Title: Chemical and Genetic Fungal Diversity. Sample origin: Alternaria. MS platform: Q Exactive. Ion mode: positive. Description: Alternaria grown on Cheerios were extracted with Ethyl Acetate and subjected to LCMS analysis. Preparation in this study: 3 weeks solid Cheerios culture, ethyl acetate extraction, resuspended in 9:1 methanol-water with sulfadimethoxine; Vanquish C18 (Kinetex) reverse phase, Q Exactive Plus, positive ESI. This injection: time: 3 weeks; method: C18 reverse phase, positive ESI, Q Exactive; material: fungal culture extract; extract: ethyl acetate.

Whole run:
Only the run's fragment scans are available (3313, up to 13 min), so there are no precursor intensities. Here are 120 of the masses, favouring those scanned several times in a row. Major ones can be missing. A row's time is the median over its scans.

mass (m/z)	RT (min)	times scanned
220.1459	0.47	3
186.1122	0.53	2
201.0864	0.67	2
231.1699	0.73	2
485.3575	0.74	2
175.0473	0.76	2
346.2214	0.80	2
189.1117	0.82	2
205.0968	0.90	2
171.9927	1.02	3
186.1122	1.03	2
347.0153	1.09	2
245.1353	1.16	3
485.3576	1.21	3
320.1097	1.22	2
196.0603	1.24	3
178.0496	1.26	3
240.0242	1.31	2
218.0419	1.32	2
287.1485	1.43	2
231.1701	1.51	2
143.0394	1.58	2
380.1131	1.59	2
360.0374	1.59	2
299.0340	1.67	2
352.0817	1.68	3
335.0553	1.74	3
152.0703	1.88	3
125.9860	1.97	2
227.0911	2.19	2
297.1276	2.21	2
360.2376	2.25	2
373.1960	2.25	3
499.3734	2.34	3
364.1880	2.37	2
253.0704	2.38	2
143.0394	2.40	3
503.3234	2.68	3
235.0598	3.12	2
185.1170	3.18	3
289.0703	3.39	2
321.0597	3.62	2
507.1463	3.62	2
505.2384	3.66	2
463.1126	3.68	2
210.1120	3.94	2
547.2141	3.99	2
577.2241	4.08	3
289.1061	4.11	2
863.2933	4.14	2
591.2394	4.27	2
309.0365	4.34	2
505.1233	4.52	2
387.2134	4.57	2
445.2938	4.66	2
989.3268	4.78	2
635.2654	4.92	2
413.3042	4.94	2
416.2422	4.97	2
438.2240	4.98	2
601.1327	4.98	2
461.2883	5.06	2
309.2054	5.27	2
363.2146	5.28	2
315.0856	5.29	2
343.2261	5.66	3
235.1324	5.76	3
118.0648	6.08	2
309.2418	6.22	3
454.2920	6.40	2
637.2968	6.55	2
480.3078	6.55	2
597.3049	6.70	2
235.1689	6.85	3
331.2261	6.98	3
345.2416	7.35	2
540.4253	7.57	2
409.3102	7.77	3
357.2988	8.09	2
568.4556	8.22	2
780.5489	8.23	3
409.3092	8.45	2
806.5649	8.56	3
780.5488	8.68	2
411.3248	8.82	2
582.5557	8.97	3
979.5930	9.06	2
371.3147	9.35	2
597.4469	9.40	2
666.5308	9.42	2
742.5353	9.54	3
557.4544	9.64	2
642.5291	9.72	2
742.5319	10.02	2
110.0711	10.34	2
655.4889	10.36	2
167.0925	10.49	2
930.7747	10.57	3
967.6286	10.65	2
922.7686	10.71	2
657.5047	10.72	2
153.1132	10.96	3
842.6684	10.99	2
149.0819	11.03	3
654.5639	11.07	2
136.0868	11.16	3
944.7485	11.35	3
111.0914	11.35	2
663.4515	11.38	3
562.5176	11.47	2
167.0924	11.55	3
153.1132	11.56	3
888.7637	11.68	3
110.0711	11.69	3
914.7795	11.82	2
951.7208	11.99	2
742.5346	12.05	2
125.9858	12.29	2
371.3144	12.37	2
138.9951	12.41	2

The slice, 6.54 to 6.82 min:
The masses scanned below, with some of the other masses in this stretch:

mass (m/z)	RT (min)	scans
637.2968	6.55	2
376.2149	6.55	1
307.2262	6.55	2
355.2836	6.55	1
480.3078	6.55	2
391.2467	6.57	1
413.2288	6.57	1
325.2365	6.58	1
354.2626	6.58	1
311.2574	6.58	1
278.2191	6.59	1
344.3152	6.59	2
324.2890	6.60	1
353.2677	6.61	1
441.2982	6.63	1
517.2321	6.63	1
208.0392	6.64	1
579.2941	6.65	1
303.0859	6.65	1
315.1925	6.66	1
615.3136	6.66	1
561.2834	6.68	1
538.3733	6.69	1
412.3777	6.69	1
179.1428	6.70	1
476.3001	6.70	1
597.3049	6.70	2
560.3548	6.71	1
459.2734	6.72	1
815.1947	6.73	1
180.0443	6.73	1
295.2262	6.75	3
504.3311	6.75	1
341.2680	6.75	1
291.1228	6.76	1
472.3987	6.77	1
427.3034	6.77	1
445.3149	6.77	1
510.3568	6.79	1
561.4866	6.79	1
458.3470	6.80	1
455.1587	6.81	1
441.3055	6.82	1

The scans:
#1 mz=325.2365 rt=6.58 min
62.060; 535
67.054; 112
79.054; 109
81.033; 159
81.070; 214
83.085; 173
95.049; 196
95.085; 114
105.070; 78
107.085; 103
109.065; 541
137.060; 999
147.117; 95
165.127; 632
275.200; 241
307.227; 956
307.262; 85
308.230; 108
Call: Likely formula C19H32O4 ([M+H]+, ion C19H33O4+). (p = 0.93).
Peak formulas, by exact mass:
  67.054 C5H7+
  79.054 C6H7+
  81.033 C5H5O+
  81.070 C6H9+
  83.085 C6H11+
  95.049 C6H7O+
  95.085 C7H11+
  105.070 C8H9+
  107.085 C8H11+
  109.065 C7H9O+
  137.060 C8H9O2+
  147.117 C11H15+
  165.127 C11H17O+
  275.200 C18H27O2+
  307.227 C19H31O3+ (loss of H2O)

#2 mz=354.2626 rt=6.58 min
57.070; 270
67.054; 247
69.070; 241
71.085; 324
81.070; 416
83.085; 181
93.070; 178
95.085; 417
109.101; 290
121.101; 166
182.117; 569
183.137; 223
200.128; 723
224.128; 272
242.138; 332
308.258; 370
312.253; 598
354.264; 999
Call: Tentatively the lipid FA 18:2;O amide of glycine (C20H35NO4, [M+H]+). (p = 0.55).
Peak formulas, by exact mass:
  57.070 C4H9+
  67.054 C5H7+
  69.070 C5H9+
  71.085 C5H11+
  81.070 C6H9+
  83.085 C6H11+
  93.070 C7H9+
  95.085 C7H11+
  109.101 C8H13+
  182.117 C10H16NO2+
  183.137 C11H19O2+
  200.128 C10H18NO3+
  224.128 C12H18NO3+
  242.138 C12H20NO4+
  308.258 C19H34NO2+ (loss of CH2O2)
  312.253 C18H34NO3+ (loss of C2H2O)
  354.264 precursor

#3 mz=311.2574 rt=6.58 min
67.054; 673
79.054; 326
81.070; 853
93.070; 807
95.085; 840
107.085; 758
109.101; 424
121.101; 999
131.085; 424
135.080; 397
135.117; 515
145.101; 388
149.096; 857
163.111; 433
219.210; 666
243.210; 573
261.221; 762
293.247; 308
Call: Ion formula C19H35O3+; adduct and structure open. (p = 1.00).
Peak formulas, by exact mass:
  67.054 C5H7+
  79.054 C6H7+
  81.070 C6H9+
  93.070 C7H9+
  95.085 C7H11+
  107.085 C8H11+
  109.101 C8H13+
  131.085 C10H11+
  135.080 C9H11O+
  135.117 C10H15+
  145.101 C11H13+
  149.096 C10H13O+
  163.111 C11H15O+
  219.210 C16H27+ (loss of C3H8O3)
  243.210 C18H27+
  261.221 C18H29O+
  293.247 C19H33O2+ (loss of H2O)

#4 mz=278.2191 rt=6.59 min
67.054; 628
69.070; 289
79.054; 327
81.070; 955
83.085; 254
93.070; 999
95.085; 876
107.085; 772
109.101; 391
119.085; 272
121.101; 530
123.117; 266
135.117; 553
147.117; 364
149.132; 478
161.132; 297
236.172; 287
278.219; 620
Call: Ion formula C18H29O2+; adduct and structure open. What was isolated is the M+1 isotope of that ion. (p = 0.97)

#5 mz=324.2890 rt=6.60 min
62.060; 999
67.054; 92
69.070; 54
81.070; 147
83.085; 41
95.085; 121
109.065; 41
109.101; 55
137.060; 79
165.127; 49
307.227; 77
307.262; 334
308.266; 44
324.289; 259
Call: Lipid NAE 18:2 (C20H37NO2, [M+H]+); chains and positions are not fixed. (p = 0.96).
Peak formulas, by exact mass:
  62.060 C2H8NO+
  67.054 C5H7+
  69.070 C5H9+
  81.070 C6H9+
  83.085 C6H11+
  95.085 C7H11+
  109.065 C7H9O+
  109.101 C8H13+
  137.060 C8H9O2+
  165.127 C11H17O+
  307.262 C20H35O2+ (loss of NH3)
  324.289 precursor

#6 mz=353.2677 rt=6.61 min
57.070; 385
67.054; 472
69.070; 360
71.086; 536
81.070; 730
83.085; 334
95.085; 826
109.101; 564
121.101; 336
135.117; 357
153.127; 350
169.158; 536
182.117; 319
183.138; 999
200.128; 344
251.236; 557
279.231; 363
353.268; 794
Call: Ion formula C21H37O4+; adduct and structure open. (p = 1.00).
Peak formulas, by exact mass:
  57.070 C4H9+
  67.054 C5H7+
  69.070 C5H9+
  71.086 C5H11+
  81.070 C6H9+
  83.085 C6H11+
  95.085 C7H11+
  109.101 C8H13+
  135.117 C10H15+
  153.127 C10H17O+
  169.158 C11H21O+
  183.138 C11H19O2+
  251.236 C17H31O+
  279.231 C18H31O2+ (loss of C3H6O2)
  353.268 precursor

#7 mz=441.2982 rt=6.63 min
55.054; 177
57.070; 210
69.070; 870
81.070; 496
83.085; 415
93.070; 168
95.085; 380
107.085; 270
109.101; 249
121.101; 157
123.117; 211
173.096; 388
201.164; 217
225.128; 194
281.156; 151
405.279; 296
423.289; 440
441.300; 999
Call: Ion formula C28H41O4+; adduct and structure open. (p = 0.99).
Peak formulas, by exact mass:
  55.054 C4H7+
  57.070 C4H9+
  69.070 C5H9+
  81.070 C6H9+
  83.085 C6H11+
  93.070 C7H9+
  95.085 C7H11+
  107.085 C8H11+
  109.101 C8H13+
  123.117 C9H15+
  173.096 C12H13O+
  201.164 C15H21+
  225.128 C16H17O+
  405.279 C28H37O2+ (loss of 2 H2O)
  423.289 C28H39O3+ (loss of H2O)
  441.300 precursor

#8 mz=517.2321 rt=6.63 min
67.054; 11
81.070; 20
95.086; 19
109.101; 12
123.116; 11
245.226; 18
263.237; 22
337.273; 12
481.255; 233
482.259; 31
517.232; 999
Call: Likely formula C27H39ClO6 ([M+Na]+, ion C27H39ClNaO6+). (p = 0.80).
Peak formulas, by exact mass:
  67.054 C5H7+
  81.070 C6H9+
  95.086 C7H11+
  109.101 C8H13+
  123.116 C9H15+
  245.226 C18H29+
  263.237 C18H31O+
  337.273 C21H37O3+
  481.255 C27H38NaO6+ (loss of HCl)
  517.232 precursor

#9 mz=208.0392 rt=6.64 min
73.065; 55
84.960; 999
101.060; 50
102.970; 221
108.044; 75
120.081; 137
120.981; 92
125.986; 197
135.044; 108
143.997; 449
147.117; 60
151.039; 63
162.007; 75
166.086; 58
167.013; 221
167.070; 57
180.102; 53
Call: Likely calcium adduct ion: CaC7H10N3O2+. A better scan would help confirm this. (p = 0.79)

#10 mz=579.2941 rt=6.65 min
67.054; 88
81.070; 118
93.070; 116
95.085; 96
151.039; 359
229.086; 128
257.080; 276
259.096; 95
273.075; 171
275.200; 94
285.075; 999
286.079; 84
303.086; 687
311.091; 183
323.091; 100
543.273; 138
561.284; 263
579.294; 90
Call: Ion formula C34H43O8+; adduct and structure open. (p = 0.99).
Peak formulas, by exact mass:
  67.054 C5H7+
  81.070 C6H9+
  93.070 C7H9+
  95.085 C7H11+
  151.039 C8H7O3+
  229.086 C14H13O3+
  257.080 C15H13O4+
  259.096 C15H15O4+
  273.075 C15H13O5+
  275.200 C18H27O2+
  285.075 C16H13O5+
  303.086 C16H15O6+
  311.091 C18H15O5+
  323.091 C19H15O5+
  543.273 C34H39O6+ (loss of 2 H2O)
  561.284 C34H41O7+ (loss of H2O)
  579.294 precursor

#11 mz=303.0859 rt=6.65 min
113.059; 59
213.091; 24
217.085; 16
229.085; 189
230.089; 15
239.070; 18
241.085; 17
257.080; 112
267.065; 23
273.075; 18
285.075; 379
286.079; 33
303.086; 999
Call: Ion formula C16H15O6+; adduct and structure open. (p = 1.00).
Peak formulas, by exact mass:
  113.059 C6H9O2+
  213.091 C14H13O2+ (loss of C2H2O4)
  217.085 C13H13O3+ (loss of C3H2O3)
  229.085 C14H13O3+ (loss of C2H2O3)
  239.070 C15H11O3+ (loss of CH2O2 + H2O)
  241.085 C15H13O3+ (loss of CH2O3)
  257.080 C15H13O4+ (loss of CH2O2)
  267.065 C16H11O4+ (loss of 2 H2O)
  273.075 C15H13O5+ (loss of CH2O)
  285.075 C16H13O5+ (loss of H2O)
  303.086 precursor

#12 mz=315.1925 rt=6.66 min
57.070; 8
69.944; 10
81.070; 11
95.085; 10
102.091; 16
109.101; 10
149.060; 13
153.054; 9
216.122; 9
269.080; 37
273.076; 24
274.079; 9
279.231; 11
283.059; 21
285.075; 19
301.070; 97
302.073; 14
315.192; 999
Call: Best ion formula, uncertain: C18H28NaO3+. A better scan would help confirm this.

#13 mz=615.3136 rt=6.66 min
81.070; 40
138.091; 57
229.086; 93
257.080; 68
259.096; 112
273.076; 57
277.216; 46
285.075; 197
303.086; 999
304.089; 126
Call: Best ion formula, uncertain: C34H47O10+. Another ion of the same compound would help confirm this. (p = 0.81).
Peak formulas, by exact mass:
  81.070 C6H9+
  229.086 C14H13O3+
  257.080 C15H13O4+
  259.096 C15H15O4+
  273.076 C15H13O5+
  277.216 C18H29O2+
  285.075 C16H13O5+
  303.086 C16H15O6+

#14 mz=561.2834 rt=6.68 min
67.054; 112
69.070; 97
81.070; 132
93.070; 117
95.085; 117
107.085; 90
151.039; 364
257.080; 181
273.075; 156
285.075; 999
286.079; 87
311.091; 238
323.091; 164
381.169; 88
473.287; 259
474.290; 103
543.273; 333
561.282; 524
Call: Ion formula C34H41O7+; adduct and structure open. Another ion of the same compound would help confirm this. (p = 0.92).
Peak formulas, by exact mass:
  67.054 C5H7+
  69.070 C5H9+
  81.070 C6H9+
  93.070 C7H9+
  95.085 C7H11+
  107.085 C8H11+
  151.039 C8H7O3+
  257.080 C15H13O4+
  273.075 C15H13O5+
  285.075 C16H13O5+
  311.091 C18H15O5+
  323.091 C19H15O5+
  381.169 C23H25O5+
  543.273 C34H39O6+ (loss of H2O)
  561.282 precursor

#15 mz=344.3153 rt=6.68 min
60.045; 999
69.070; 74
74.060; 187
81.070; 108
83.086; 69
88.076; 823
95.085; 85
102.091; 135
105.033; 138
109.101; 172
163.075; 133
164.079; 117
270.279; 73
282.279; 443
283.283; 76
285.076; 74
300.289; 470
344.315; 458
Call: Ion formula C20H42NO3+; adduct and structure open. (p = 0.98).
Peak formulas, by exact mass:
  60.045 C2H6NO+
  69.070 C5H9+
  74.060 C3H8NO+
  81.070 C6H9+
  83.086 C6H11+
  88.076 C4H10NO+
  95.085 C7H11+
  102.091 C5H12NO+
  109.101 C8H13+
  270.279 C17H36NO+ (loss of C3H6O2)
  282.279 C18H36NO+ (loss of C2H6O2)
  300.289 C18H38NO2+ (loss of C2H4O)
  344.315 precursor
Candidates for C20H41NO3 [M+H]+, with the chance of each:
  4-(hydroxymethyl)-2-methyl-6-tetradecyl-1,3-oxazinan-5-ol, CCCCCCCCCCCCCCC1OC(C)NC(CO)C1O: 0.39
  other: 0.61

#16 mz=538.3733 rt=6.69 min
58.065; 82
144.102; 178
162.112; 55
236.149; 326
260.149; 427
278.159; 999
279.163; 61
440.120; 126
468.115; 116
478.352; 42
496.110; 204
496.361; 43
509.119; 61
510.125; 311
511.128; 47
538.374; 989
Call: Best ion formula, uncertain: C30H52NO7+. (p = 0.59).
Peak formulas, by exact mass:
  58.065 C3H8N+
  144.102 C7H14NO2+
  162.112 C7H16NO3+
  236.149 C10H22NO5+
  260.149 C12H22NO5+
  278.159 C12H24NO6+
  478.352 C28H48NO5+ (loss of C2H4O2)
  496.361 C28H50NO6+ (loss of C2H2O)
  538.374 precursor

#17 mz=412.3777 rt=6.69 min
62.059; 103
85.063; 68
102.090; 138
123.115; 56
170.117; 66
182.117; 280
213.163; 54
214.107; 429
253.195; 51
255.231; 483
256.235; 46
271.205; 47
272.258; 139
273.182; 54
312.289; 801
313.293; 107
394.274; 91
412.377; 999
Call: Best ion formula, uncertain: C25H50NO3+. (p = 0.67).
Peak formulas, by exact mass:
  170.117 C9H16NO2+
  182.117 C10H16NO2+
  213.163 C16H21+
  255.231 C16H31O2+
  272.258 C16H34NO2+
  312.289 C19H38NO2+
  412.377 precursor
Candidates for C25H49NO3 [M+H]+, with the chance of each:
  CCCCCCCCCCCCCC(=O)OCCN1C(C)(C)CC(O)CC1(C)C (in silico): 0.15
  other: 0.85

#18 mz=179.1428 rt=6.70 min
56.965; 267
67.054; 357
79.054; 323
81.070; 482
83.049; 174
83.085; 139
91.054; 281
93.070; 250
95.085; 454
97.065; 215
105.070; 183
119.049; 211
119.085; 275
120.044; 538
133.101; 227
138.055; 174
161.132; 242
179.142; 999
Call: Ion formula C12H19O+; adduct and structure open. (p = 1.00).
Peak formulas, by exact mass:
  67.054 C5H7+
  79.054 C6H7+
  81.070 C6H9+ (loss of C6H10O)
  83.049 C5H7O+ (loss of C7H12)
  83.085 C6H11+ (loss of C6H8O)
  91.054 C7H7+ (loss of C5H12O)
  93.070 C7H9+ (loss of C5H10O)
  95.085 C7H11+ (loss of C5H8O)
  97.065 C6H9O+ (loss of C6H10)
  105.070 C8H9+ (loss of C4H10O)
  119.085 C9H11+ (loss of C3H8O)
  133.101 C10H13+ (loss of C2H6O)
  161.132 C12H17+ (loss of H2O)
  179.142 precursor

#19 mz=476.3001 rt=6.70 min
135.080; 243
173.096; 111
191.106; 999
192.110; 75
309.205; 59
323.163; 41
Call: [M+NH4]+ of C27H38O6, probably CCCCOCCOCC(O)COc1ccc(C(C)(C)c2ccc(OCC3CO3)cc2)cc1. (p = 0.78). Class: Benzene and substituted derivatives.
Peak formulas, by exact mass:
  135.080 C9H11O+
  173.096 C12H13O+
  191.106 C12H15O2+ from *C(C)(C)c1ccc(OCC2CO2)cc1
  309.205 C18H29O4+ from *C(C)(C)c1ccc(OCC(O)COCCOCCCC)cc1
Candidates for C27H38O6 [M+NH4]+, with the chance of each:
  CCCCOCCOCC(O)COc1ccc(C(C)(C)c2ccc(OCC3CO3)cc2)cc1: 0.78
  other: 0.22

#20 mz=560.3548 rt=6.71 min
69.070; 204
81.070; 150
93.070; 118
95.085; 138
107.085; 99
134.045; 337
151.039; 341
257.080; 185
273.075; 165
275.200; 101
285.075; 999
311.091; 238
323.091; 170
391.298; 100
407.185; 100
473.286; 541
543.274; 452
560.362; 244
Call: Best ion formula, uncertain: C32H50NO7+. A better scan would help confirm this. (p = 0.65).
Peak formulas, by exact mass:
  69.070 C5H9+
  81.070 C6H9+
  93.070 C7H9+
  95.085 C7H11+
  107.085 C8H11+
  134.045 C4H8NO4+
  151.039 C8H7O3+
  257.080 C15H13O4+
  273.075 C15H13O5+
  275.200 C18H27O2+
  285.075 C16H13O5+
  391.298 C28H39O+
  560.362 precursor

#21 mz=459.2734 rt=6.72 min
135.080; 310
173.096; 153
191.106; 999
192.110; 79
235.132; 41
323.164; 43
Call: Elutes with scan 19, and together they fit one molecule, C27H38O6, as [M+NH4]+ there and [M+H]+ here. [M+H]+ of C27H38O6, probably CCCCOCCOCC(O)COc1ccc(C(C)(C)c2ccc(OCC3CO3)cc2)cc1. (p = 0.71). Class: Benzene and substituted derivatives.
Peak formulas, by exact mass:
  135.080 C9H11O+
  173.096 C12H13O+
  191.106 C12H15O2+ from *C(C)(C)c1ccc(OCC2CO2)cc1
  235.132 C14H19O3+
Candidates for C27H38O6 [M+H]+, with the chance of each:
  CCCCOCCOCC(O)COc1ccc(C(C)(C)c2ccc(OCC3CO3)cc2)cc1: 0.71
  other: 0.29

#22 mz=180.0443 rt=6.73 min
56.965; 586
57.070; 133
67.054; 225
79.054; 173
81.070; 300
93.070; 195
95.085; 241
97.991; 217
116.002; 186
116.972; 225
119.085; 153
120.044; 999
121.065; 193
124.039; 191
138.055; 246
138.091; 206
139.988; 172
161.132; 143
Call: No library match. No formula scored well. Fragments with one fitting formula: 57.070 C4H9+.

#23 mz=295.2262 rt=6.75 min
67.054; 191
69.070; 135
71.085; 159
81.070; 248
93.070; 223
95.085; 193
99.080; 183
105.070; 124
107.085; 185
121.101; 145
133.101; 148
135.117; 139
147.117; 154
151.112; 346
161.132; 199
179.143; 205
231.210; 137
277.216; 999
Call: Tentatively the lipid FA 18:3;O (C18H30O3, [M+H]+). (p = 0.56).
Peak formulas, by exact mass:
  67.054 C5H7+
  69.070 C5H9+
  71.085 C5H11+
  81.070 C6H9+
  93.070 C7H9+
  95.085 C7H11+
  99.080 C6H11O+
  105.070 C8H9+
  107.085 C8H11+
  133.101 C10H13+
  135.117 C10H15+
  147.117 C11H15+
  151.112 C10H15O+
  161.132 C12H17+
  179.143 C12H19O+
  231.210 C17H27+ (loss of CH2O2 + H2O)
  277.216 C18H29O2+ (loss of H2O)

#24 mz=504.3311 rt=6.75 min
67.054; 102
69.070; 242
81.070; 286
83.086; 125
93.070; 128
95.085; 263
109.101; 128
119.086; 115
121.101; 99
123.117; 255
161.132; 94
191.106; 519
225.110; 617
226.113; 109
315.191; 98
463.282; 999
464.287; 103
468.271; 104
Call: Best ion formula, uncertain: C29H46NO6+. A better scan would help confirm this. (p = 0.81).
Peak formulas, by exact mass:
  67.054 C5H7+
  69.070 C5H9+
  81.070 C6H9+
  83.086 C6H11+
  93.070 C7H9+
  95.085 C7H11+
  109.101 C8H13+
  119.086 C9H11+
  123.117 C9H15+
  161.132 C12H17+
  191.106 C12H15O2+

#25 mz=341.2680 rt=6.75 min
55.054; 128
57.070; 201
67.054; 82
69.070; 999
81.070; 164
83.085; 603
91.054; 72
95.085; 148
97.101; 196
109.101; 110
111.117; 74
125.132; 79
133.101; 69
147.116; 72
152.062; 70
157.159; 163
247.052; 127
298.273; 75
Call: Ion formula C20H37O4+; adduct and structure open. (p = 0.99).
Peak formulas, by exact mass:
  55.054 C4H7+
  57.070 C4H9+
  67.054 C5H7+
  69.070 C5H9+
  81.070 C6H9+
  83.085 C6H11+
  91.054 C7H7+
  95.085 C7H11+
  97.101 C7H13+
  109.101 C8H13+
  111.117 C8H15+
  125.132 C9H17+
  133.101 C10H13+
  147.116 C11H15+
  157.159 C10H21O+

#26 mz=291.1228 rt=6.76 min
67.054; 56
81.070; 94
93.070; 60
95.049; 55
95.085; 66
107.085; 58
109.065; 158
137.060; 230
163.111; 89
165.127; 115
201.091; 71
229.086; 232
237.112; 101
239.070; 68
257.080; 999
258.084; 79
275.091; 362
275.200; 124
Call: Ion formula C16H19O5+; adduct and structure open. (p = 0.97).
Peak formulas, by exact mass:
  67.054 C5H7+
  81.070 C6H9+
  93.070 C7H9+
  95.049 C6H7O+
  95.085 C7H11+
  107.085 C8H11+
  109.065 C7H9O+
  137.060 C8H9O2+
  163.111 C11H15O+
  201.091 C13H13O2+ (loss of C3H6O3)
  229.086 C14H13O3+ (loss of C2H6O2)
  237.112 C13H17O4+ (loss of C3H2O)
  239.070 C15H11O3+
  257.080 C15H13O4+
  275.091 C15H15O5+ (loss of CH4)

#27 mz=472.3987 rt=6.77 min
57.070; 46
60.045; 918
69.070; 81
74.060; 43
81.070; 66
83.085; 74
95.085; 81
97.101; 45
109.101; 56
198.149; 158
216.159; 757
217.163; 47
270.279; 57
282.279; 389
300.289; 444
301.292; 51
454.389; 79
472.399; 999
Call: Tentatively the lipid Cer 27:1;O4 (C27H53NO5, [M+H]+). (p = 0.68).
Peak formulas, by exact mass:
  57.070 C4H9+
  60.045 C2H6NO+
  69.070 C5H9+
  74.060 C3H8NO+
  81.070 C6H9+
  83.085 C6H11+
  95.085 C7H11+
  97.101 C7H13+
  109.101 C8H13+
  198.149 C11H20NO2+
  216.159 C11H22NO3+
  270.279 C17H36NO+
  282.279 C18H36NO+
  300.289 C18H38NO2+
  454.389 C27H52NO4+ (loss of H2O)
  472.399 precursor

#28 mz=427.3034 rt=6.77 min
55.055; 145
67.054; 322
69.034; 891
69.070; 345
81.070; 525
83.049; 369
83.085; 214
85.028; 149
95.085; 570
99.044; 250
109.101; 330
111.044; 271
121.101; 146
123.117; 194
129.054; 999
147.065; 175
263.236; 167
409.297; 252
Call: Ion formula C24H43O6+; adduct and structure open. (p = 0.96). Class: Fatty Acyls.
Peak formulas, by exact mass:
  55.055 C4H7+
  67.054 C5H7+
  69.034 C4H5O+
  69.070 C5H9+
  81.070 C6H9+
  83.049 C5H7O+
  83.085 C6H11+
  85.028 C4H5O2+
  95.085 C7H11+
  99.044 C5H7O2+
  109.101 C8H13+
  111.044 C6H7O2+
  123.117 C9H15+
  129.054 C6H9O3+
  147.065 C6H11O4+
  263.236 C18H31O+
Candidates, with the chance of each:
  CCCCCC=CCC=CCCCCCCCC(=O)OC(CO)C1OCC(O)C1O as [M+H]+: 0.09
  CCCCCCC(O)CC=CCCCCCCCC(=O)OC(CO)C1OCC(O)C1O as [M+H-H2O]+: 0.04
  other: 0.87

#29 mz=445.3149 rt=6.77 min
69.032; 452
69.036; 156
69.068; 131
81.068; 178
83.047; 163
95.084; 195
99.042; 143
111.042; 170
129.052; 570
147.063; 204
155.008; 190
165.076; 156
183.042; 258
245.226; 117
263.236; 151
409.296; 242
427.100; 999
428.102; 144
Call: Best ion formula, uncertain: C24H45O7+. Another ion of the same compound would help confirm this. Some main peaks are unassigned, so the spectrum may be mixed.

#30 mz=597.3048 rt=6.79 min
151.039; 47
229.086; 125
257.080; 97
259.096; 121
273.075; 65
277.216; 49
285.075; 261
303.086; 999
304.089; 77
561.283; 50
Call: Ion formula C34H45O9+; adduct and structure open. (p = 0.95).
Peak formulas, by exact mass:
  151.039 C8H7O3+
  229.086 C14H13O3+
  257.080 C15H13O4+
  259.096 C15H15O4+
  273.075 C15H13O5+
  277.216 C18H29O2+
  285.075 C16H13O5+
  303.086 C16H15O6+
  561.283 C34H41O7+ (loss of 2 H2O)

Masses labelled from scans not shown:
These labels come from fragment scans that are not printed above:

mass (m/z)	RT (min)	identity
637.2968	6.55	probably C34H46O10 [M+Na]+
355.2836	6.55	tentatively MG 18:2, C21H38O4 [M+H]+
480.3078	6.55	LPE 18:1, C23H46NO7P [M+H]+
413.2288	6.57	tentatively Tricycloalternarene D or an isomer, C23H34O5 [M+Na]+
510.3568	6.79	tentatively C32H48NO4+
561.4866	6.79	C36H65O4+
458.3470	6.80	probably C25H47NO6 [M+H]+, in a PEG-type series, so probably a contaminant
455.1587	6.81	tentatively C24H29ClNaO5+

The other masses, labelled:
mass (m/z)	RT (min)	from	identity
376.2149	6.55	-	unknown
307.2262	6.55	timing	probably [M+H-H2O]+ of the molecule that gives 325.2365 (C19H32O4)
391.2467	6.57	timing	probably [M+H]+ of the molecule that gives 413.2288 (tentatively Tricycloalternarene D or an isomer)
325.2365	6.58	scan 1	probably C19H32O4 [M+H]+
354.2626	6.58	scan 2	tentatively FA 18:2;O amide of glycine, C20H35NO4 [M+H]+
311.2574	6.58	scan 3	C19H35O3+
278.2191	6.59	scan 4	perhaps an isotope peak of C18H29O2+
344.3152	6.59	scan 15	C20H42NO3+
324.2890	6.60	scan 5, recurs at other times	NAE 18:2, C20H37NO2 [M+H]+ (perhaps background, or a peak's tail)
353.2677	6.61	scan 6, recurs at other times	C21H37O4+ (perhaps background, or a peak's tail)
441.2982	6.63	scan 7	C28H41O4+
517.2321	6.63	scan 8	probably C27H39ClO6 [M+Na]+
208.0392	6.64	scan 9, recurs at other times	probably a calcium adduct ion (perhaps background, or a peak's tail)
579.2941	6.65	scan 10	C34H43O8+
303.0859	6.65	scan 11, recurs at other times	C16H15O6+ (perhaps background, or a peak's tail)
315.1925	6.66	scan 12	tentatively C18H28NaO3+
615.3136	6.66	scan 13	tentatively C34H47O10+
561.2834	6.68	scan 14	probably C34H41O7+
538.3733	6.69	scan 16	tentatively C30H52NO7+
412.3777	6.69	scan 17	tentatively C25H50NO3+
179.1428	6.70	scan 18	C12H19O+
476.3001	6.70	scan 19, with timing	probably [M+NH4]+ of the molecule that gives 459.2734 (C27H38O6), usually a lab contaminant
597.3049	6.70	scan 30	C34H45O9+
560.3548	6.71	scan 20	tentatively C32H50NO7+
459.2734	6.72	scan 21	likely CCCCOCCOCC(O)COc1ccc(C(C)(C)c2ccc(OCC3CO3)cc2)cc1, C27H38O6 [M+H]+, usually a lab contaminant
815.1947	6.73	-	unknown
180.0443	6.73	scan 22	unknown
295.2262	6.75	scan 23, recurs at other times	tentatively FA 18:3;O, C18H30O3 [M+H]+ (perhaps background, or a peak's tail)
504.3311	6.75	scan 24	tentatively C29H46NO6+
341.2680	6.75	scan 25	C20H37O4+
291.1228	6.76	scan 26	C16H19O5+
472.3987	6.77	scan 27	tentatively Cer 27:1;O4, C27H53NO5 [M+H]+
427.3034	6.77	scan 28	C24H43O6+
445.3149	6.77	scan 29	tentatively C24H45O7+ (the spectrum may be mixed)
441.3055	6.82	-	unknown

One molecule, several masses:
- At 6.57 min, 2 masses probably come from one molecule, tentatively Tricycloalternarene D or an isomer (C23H34O5): 413.2288 [M+Na]+ and 391.2467 [M+H]+.
- At 6.58 min, 2 masses probably come from one molecule, C19H32O4: 325.2365 [M+H]+ and 307.2262 [M+H-H2O]+.
- At 6.72 min, 2 masses probably come from one molecule, likely CCCCOCCOCC(O)COc1ccc(C(C)(C)c2ccc(OCC3CO3)cc2)cc1 (C27H38O6), usually a lab contaminant: 459.2734 [M+H]+ and 476.3001 [M+NH4]+.